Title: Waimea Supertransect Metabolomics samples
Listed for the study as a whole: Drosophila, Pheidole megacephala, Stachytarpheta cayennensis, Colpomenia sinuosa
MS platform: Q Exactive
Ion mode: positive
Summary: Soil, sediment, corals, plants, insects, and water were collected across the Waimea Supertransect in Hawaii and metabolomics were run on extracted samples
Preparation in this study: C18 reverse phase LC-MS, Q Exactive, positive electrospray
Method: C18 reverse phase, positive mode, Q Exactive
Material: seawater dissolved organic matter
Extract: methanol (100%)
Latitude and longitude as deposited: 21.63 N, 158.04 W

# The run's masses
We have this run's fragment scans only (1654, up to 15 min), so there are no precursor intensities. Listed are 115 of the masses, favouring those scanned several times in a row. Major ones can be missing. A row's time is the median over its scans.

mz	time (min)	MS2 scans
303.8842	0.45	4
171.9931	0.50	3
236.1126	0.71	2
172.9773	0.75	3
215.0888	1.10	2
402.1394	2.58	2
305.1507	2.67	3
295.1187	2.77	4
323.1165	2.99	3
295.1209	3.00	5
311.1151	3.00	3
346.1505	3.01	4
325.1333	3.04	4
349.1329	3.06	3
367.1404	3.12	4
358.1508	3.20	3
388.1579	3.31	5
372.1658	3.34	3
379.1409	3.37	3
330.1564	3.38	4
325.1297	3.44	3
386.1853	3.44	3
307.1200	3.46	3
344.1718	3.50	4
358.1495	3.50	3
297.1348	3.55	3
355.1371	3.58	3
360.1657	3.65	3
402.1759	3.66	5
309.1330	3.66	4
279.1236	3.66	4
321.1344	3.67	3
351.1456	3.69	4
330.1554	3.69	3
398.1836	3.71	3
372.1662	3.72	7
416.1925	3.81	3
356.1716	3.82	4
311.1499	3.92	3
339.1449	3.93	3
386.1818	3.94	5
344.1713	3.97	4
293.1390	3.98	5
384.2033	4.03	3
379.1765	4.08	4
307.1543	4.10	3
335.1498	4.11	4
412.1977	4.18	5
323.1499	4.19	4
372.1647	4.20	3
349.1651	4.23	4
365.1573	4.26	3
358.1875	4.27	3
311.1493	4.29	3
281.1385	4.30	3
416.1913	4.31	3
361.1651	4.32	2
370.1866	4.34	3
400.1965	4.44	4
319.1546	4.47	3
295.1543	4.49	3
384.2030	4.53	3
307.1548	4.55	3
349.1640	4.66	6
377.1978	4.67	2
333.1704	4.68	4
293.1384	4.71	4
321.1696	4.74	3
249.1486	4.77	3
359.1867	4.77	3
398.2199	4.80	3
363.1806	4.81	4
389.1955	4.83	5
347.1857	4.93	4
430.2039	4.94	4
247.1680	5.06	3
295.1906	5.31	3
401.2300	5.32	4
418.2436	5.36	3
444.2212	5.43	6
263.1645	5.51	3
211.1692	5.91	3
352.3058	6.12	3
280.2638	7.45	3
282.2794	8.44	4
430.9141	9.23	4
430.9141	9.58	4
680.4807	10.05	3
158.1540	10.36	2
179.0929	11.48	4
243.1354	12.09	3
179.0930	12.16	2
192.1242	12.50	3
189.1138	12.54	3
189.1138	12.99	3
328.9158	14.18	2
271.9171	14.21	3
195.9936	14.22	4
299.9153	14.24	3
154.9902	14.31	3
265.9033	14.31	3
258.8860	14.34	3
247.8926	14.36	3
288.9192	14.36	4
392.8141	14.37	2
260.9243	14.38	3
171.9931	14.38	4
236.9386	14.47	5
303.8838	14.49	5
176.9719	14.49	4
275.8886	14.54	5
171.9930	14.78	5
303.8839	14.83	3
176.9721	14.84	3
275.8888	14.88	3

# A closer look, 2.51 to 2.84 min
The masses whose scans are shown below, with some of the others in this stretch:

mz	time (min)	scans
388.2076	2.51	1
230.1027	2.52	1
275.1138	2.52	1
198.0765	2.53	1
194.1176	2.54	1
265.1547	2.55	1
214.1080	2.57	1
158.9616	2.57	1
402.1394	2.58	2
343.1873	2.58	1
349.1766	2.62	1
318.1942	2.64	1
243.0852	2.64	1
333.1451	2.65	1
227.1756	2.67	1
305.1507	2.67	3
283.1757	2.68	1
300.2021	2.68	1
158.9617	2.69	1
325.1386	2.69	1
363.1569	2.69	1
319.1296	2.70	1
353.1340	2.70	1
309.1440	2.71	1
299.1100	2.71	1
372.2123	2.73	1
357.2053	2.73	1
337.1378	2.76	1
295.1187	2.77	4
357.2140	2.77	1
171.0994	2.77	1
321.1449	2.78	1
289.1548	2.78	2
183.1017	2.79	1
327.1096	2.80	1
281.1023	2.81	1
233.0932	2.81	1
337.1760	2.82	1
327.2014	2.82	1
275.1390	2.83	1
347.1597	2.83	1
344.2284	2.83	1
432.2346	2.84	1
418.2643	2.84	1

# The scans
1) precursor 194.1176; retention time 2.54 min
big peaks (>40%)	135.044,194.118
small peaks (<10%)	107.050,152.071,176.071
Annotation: Mass differences fit C3H9N to 135.044. Tentatively (4-carboxyphenyl)methyl-trimethylazanium, C[N+](C)(C)Cc1ccc(C(=O)O)cc1 or a related isomer (C11H16NO2, [M]+).
Chance of each structure for C11H16NO2 [M]+:
(4-carboxyphenyl)methyl-trimethylazanium, C[N+](C)(C)Cc1ccc(C(=O)O)cc1 33%
(3-carboxyphenyl)methyl-trimethylazanium, C[N+](C)(C)Cc1cccc(C(=O)O)c1 6%
none of these 61%

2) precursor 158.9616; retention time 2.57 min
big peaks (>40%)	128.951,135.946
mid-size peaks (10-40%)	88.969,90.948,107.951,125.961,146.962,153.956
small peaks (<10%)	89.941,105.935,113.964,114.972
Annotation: Reads as salt cluster ion.

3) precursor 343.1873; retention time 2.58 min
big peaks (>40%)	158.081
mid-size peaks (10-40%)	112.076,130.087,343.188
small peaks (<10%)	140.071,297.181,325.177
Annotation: Formula candidates: C16H27N2O6+, score 0.85. If right, neutral C16H26N2O6, [M+H]+. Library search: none.

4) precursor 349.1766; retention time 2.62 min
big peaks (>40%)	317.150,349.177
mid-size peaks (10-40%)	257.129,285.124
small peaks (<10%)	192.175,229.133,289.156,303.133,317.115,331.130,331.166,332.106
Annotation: Likely formula C18H24N2O5 ([M+H]+, ion C18H25N2O5+).

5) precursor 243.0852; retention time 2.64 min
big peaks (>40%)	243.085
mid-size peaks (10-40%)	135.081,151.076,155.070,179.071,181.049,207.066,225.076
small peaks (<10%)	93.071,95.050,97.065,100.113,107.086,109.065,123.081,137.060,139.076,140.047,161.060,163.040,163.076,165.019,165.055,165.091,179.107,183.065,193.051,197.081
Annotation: Mass differences fit H2O to 225.076, 2 H2O to 207.066, CH2O2 to 197.081, CH2O2 + H2O to 179.071. Fragments with one fitting formula: 107.086 C8H11+, 97.065 C6H9O+, 95.050 C6H7O+, 93.071 C7H9+. No formula scored well. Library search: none.

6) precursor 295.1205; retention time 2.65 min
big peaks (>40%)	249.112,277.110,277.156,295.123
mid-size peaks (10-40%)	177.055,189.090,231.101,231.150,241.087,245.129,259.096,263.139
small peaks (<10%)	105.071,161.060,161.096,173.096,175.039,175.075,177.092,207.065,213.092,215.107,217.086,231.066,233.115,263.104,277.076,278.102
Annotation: Mass differences fit H2O to 277.110. Fragments with one fitting formula: 105.071 C8H9+. No formula scored well. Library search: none.

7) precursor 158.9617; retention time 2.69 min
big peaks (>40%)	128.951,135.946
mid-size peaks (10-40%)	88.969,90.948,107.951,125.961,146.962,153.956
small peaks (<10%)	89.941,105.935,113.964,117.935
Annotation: Reads as salt cluster ion.

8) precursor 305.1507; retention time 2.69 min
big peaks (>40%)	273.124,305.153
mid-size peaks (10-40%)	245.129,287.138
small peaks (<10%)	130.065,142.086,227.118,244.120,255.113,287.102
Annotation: Mass differences fit C2H4O2 to 245.129. Fragments with one fitting formula: 130.065 C9H8N+. Formula candidates: C16H21N2O4+, score 0.82. If right, neutral C16H20N2O4, [M+H]+. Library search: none.

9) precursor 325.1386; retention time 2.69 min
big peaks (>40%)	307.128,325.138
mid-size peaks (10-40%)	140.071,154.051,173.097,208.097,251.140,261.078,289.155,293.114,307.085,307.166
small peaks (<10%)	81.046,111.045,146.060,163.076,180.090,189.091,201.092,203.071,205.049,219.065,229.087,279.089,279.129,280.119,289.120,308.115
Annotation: Mass differences fit H2O to 307.128, CH4O to 293.114, CH3NO to 280.119, C2H2O3 to 251.140. Fragments with one fitting formula: 111.045 C6H7O2+, 81.046 C4H5N2+. No formula scored well. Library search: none.

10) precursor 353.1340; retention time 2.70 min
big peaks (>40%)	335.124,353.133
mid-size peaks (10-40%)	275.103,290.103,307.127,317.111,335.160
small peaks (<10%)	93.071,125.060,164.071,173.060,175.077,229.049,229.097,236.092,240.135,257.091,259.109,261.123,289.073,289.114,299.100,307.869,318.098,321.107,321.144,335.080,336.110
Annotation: Mass differences fit H2O to 335.124. Fragments with one fitting formula: 93.071 C7H9+. Formula candidates: C14H22N2NaO7+, score 0.17. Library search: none.

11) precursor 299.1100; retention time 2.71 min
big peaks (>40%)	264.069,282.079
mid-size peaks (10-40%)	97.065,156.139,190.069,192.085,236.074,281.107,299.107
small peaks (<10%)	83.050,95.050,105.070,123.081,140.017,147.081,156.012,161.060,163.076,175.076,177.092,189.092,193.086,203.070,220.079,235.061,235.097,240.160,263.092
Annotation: The ion is C12H20NaO7+. A better scan would help confirm this.

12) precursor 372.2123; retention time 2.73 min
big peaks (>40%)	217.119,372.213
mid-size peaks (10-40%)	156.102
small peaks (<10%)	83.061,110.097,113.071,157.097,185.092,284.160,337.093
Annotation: Fragments with one fitting formula: 113.071 C5H9N2O+, 110.097 C7H12N+, 83.061 C4H7N2+. Formula candidates: C17H30N3O6+, score 0.59. If right, neutral C17H29N3O6, [M+H]+. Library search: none.

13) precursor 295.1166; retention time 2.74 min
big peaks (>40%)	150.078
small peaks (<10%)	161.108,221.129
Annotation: Best ion formula, uncertain: C15H19O6+. A better scan would help confirm this. Some main peaks are unassigned, so the spectrum may be mixed.

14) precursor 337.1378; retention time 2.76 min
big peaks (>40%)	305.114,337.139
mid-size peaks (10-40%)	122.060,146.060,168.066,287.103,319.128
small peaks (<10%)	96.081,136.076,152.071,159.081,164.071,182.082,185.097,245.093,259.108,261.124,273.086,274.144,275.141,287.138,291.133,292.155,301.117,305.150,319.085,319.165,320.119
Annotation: Mass differences fit H2O to 319.128, 2 H2O to 301.117, CH2O2 to 291.133. Likely formula C16H20N2O6 ([M+H]+, ion C16H21N2O6+).

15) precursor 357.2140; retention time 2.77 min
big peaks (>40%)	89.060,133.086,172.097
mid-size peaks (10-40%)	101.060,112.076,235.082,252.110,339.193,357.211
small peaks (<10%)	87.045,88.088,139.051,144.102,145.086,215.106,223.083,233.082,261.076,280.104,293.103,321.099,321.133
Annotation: Likely formula C15H32O9 ([M+H]+, ion C15H33O9+). Some main peaks are unassigned, so the spectrum may be mixed.

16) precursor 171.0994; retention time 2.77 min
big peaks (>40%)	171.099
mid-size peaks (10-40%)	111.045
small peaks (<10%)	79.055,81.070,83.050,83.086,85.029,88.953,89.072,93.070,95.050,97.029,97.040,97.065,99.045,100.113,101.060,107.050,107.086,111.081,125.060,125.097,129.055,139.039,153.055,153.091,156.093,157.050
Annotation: Fragments with one fitting formula: 125.060 C7H9O2+. No formula scored well. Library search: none.

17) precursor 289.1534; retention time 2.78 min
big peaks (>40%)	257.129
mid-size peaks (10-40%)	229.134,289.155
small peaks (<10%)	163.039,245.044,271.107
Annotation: Mass differences fit CH4O to 257.129, C2H4O2 to 229.134. Likely formula C16H20N2O3 ([M+H]+, ion C16H21N2O3+).
Chance of each structure for C16H20N2O3 [M+H]+:
COC(=O)c1ccc(C)cc1C1=NC(C)(C(C)C)C(=O)N1 29%
Rollipyrrole, C=CC1=C(C)C(=O)NC1(C=C1NC(=O)C(CC)=C1C)OC 5%
Imazamethabenz methyl (meta), COC(=O)c1cc(C)ccc1C1=NC(C)(C(C)C)C(=O)N1 4%
CCC1=C(C)C(=O)NC1=Cc1[nH]c(C)c(C(=O)OC)c1C 4%
none of these 58%

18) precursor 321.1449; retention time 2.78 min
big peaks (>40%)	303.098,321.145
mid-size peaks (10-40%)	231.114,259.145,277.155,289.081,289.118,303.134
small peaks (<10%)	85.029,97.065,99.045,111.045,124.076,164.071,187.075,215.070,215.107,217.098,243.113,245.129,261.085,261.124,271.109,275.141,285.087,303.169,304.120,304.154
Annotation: Mass differences fit CH4O to 289.118, CO2 to 277.155, C2H4O2 to 261.124. The ion is C16H21N2O5+.

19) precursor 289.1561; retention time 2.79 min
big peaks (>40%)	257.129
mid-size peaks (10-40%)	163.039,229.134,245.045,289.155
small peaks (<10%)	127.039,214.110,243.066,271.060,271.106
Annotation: Likely formula C16H20N2O3 ([M+H]+, ion C16H21N2O3+).
Chance of each structure for C16H20N2O3 [M+H]+:
COC(=O)c1ccc(C)cc1C1=NC(C)(C(C)C)C(=O)N1 29%
Rollipyrrole, C=CC1=C(C)C(=O)NC1(C=C1NC(=O)C(CC)=C1C)OC 5%
Imazamethabenz methyl (meta), COC(=O)c1cc(C)ccc1C1=NC(C)(C(C)C)C(=O)N1 4%
CCC1=C(C)C(=O)NC1=Cc1[nH]c(C)c(C(=O)OC)c1C 4%
none of these 58%

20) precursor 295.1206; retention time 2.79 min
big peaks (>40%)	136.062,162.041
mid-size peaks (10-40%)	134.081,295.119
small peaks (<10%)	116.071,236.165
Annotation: Fragments with one fitting formula: 116.071 C5H10NO2+. No formula scored well. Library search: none.

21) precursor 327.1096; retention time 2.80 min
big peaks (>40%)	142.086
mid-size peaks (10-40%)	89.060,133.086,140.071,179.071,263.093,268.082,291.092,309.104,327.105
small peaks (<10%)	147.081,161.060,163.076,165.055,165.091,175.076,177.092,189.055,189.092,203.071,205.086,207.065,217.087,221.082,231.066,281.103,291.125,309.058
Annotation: Elutes with scan 17, and together they fit one molecule, C16H20N2O3, as [M+H]+ there and [M+K]+ here. Going by this scan only: Mass differences fit CH2O2 + H2O to 263.093. Best ion formula, uncertain: C15H20ClN2O4+. This spectrum alone may not be enough to confirm it.

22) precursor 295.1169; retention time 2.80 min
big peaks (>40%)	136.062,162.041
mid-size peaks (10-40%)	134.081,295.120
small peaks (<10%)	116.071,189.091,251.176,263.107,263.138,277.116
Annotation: Best ion formula, uncertain: C15H19O6+. A better scan would help confirm this. Some main peaks are unassigned, so the spectrum may be mixed.

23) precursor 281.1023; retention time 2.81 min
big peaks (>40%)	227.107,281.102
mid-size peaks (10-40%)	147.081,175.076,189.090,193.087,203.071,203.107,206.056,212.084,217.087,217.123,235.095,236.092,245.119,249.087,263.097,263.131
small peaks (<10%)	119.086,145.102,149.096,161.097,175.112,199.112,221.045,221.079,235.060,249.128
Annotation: Mass differences fit CH2O2 + H2O to 217.087. Best ion formula, uncertain: C14H17O6+. A better scan would help confirm this.

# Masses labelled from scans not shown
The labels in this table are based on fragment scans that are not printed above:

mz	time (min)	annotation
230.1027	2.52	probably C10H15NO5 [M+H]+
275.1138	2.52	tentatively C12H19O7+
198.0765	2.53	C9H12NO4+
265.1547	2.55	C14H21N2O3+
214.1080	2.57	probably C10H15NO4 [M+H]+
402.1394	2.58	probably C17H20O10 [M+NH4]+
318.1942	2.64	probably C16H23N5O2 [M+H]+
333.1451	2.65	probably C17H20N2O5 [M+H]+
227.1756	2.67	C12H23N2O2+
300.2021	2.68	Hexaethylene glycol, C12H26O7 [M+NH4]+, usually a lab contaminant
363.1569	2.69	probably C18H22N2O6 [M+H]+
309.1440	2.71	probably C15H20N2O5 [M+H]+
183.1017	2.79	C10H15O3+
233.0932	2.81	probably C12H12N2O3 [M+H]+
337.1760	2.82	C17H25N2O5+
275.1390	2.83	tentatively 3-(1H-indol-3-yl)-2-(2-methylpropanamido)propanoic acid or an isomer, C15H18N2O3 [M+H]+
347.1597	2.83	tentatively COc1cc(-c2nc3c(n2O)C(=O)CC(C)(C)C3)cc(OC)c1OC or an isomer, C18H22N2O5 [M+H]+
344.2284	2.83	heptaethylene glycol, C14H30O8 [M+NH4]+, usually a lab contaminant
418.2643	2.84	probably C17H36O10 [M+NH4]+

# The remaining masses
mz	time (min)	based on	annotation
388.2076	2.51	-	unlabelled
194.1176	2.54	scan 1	tentatively (4-carboxyphenyl)methyl-trimethylazanium or an isomer, C11H16NO2 [M]+, usually a lab contaminant
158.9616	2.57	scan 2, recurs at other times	probably a salt cluster ion (perhaps background, or a peak's tail)
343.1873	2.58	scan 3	unlabelled
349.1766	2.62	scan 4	probably C18H24N2O5 [M+H]+
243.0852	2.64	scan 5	unlabelled
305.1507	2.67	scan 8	unlabelled
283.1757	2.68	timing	probably [M+H]+ of the molecule that gives 300.2021 (Hexaethylene glycol), usually a lab contaminant
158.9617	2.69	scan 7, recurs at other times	probably a salt cluster ion (perhaps background, or a peak's tail)
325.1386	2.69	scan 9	unlabelled
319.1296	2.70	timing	probably [M+H-H2O]+ of the molecule that gives 337.1378 (C16H20N2O6)
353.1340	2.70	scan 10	unlabelled
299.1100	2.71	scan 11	probably C12H20NaO7+
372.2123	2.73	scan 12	unlabelled
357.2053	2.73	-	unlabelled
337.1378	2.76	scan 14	probably C16H20N2O6 [M+H]+
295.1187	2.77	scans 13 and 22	tentatively C15H19O6+ (the spectrum may be mixed)
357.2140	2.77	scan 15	probably C15H32O9 [M+H]+ (the spectrum may be mixed)
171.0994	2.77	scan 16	unlabelled
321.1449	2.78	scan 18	C16H21N2O5+
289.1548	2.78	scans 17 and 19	probably C16H20N2O3 [M+H]+
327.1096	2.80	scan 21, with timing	tentatively C15H20ClN2O4+, though it may just be [M+K]+ of the molecule that gives 289.1548 (C16H20N2O3)
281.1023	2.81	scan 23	tentatively C14H17O6+
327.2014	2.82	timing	probably [M+H]+ of the molecule that gives 344.2284 (heptaethylene glycol), usually a lab contaminant
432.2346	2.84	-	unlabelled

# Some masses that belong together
- At 2.68 min, 2 masses probably come from one molecule, Hexaethylene glycol (C12H26O7), usually a lab contaminant: 300.2021 [M+NH4]+ and 283.1757 [M+H]+.
- At 2.76 min, 2 masses probably come from one molecule, C16H20N2O6: 337.1378 [M+H]+ and 319.1296 [M+H-H2O]+.
- At 2.83 min, 2 masses probably come from one molecule, heptaethylene glycol (C14H30O8), usually a lab contaminant: 344.2284 [M+NH4]+ and 327.2014 [M+H]+.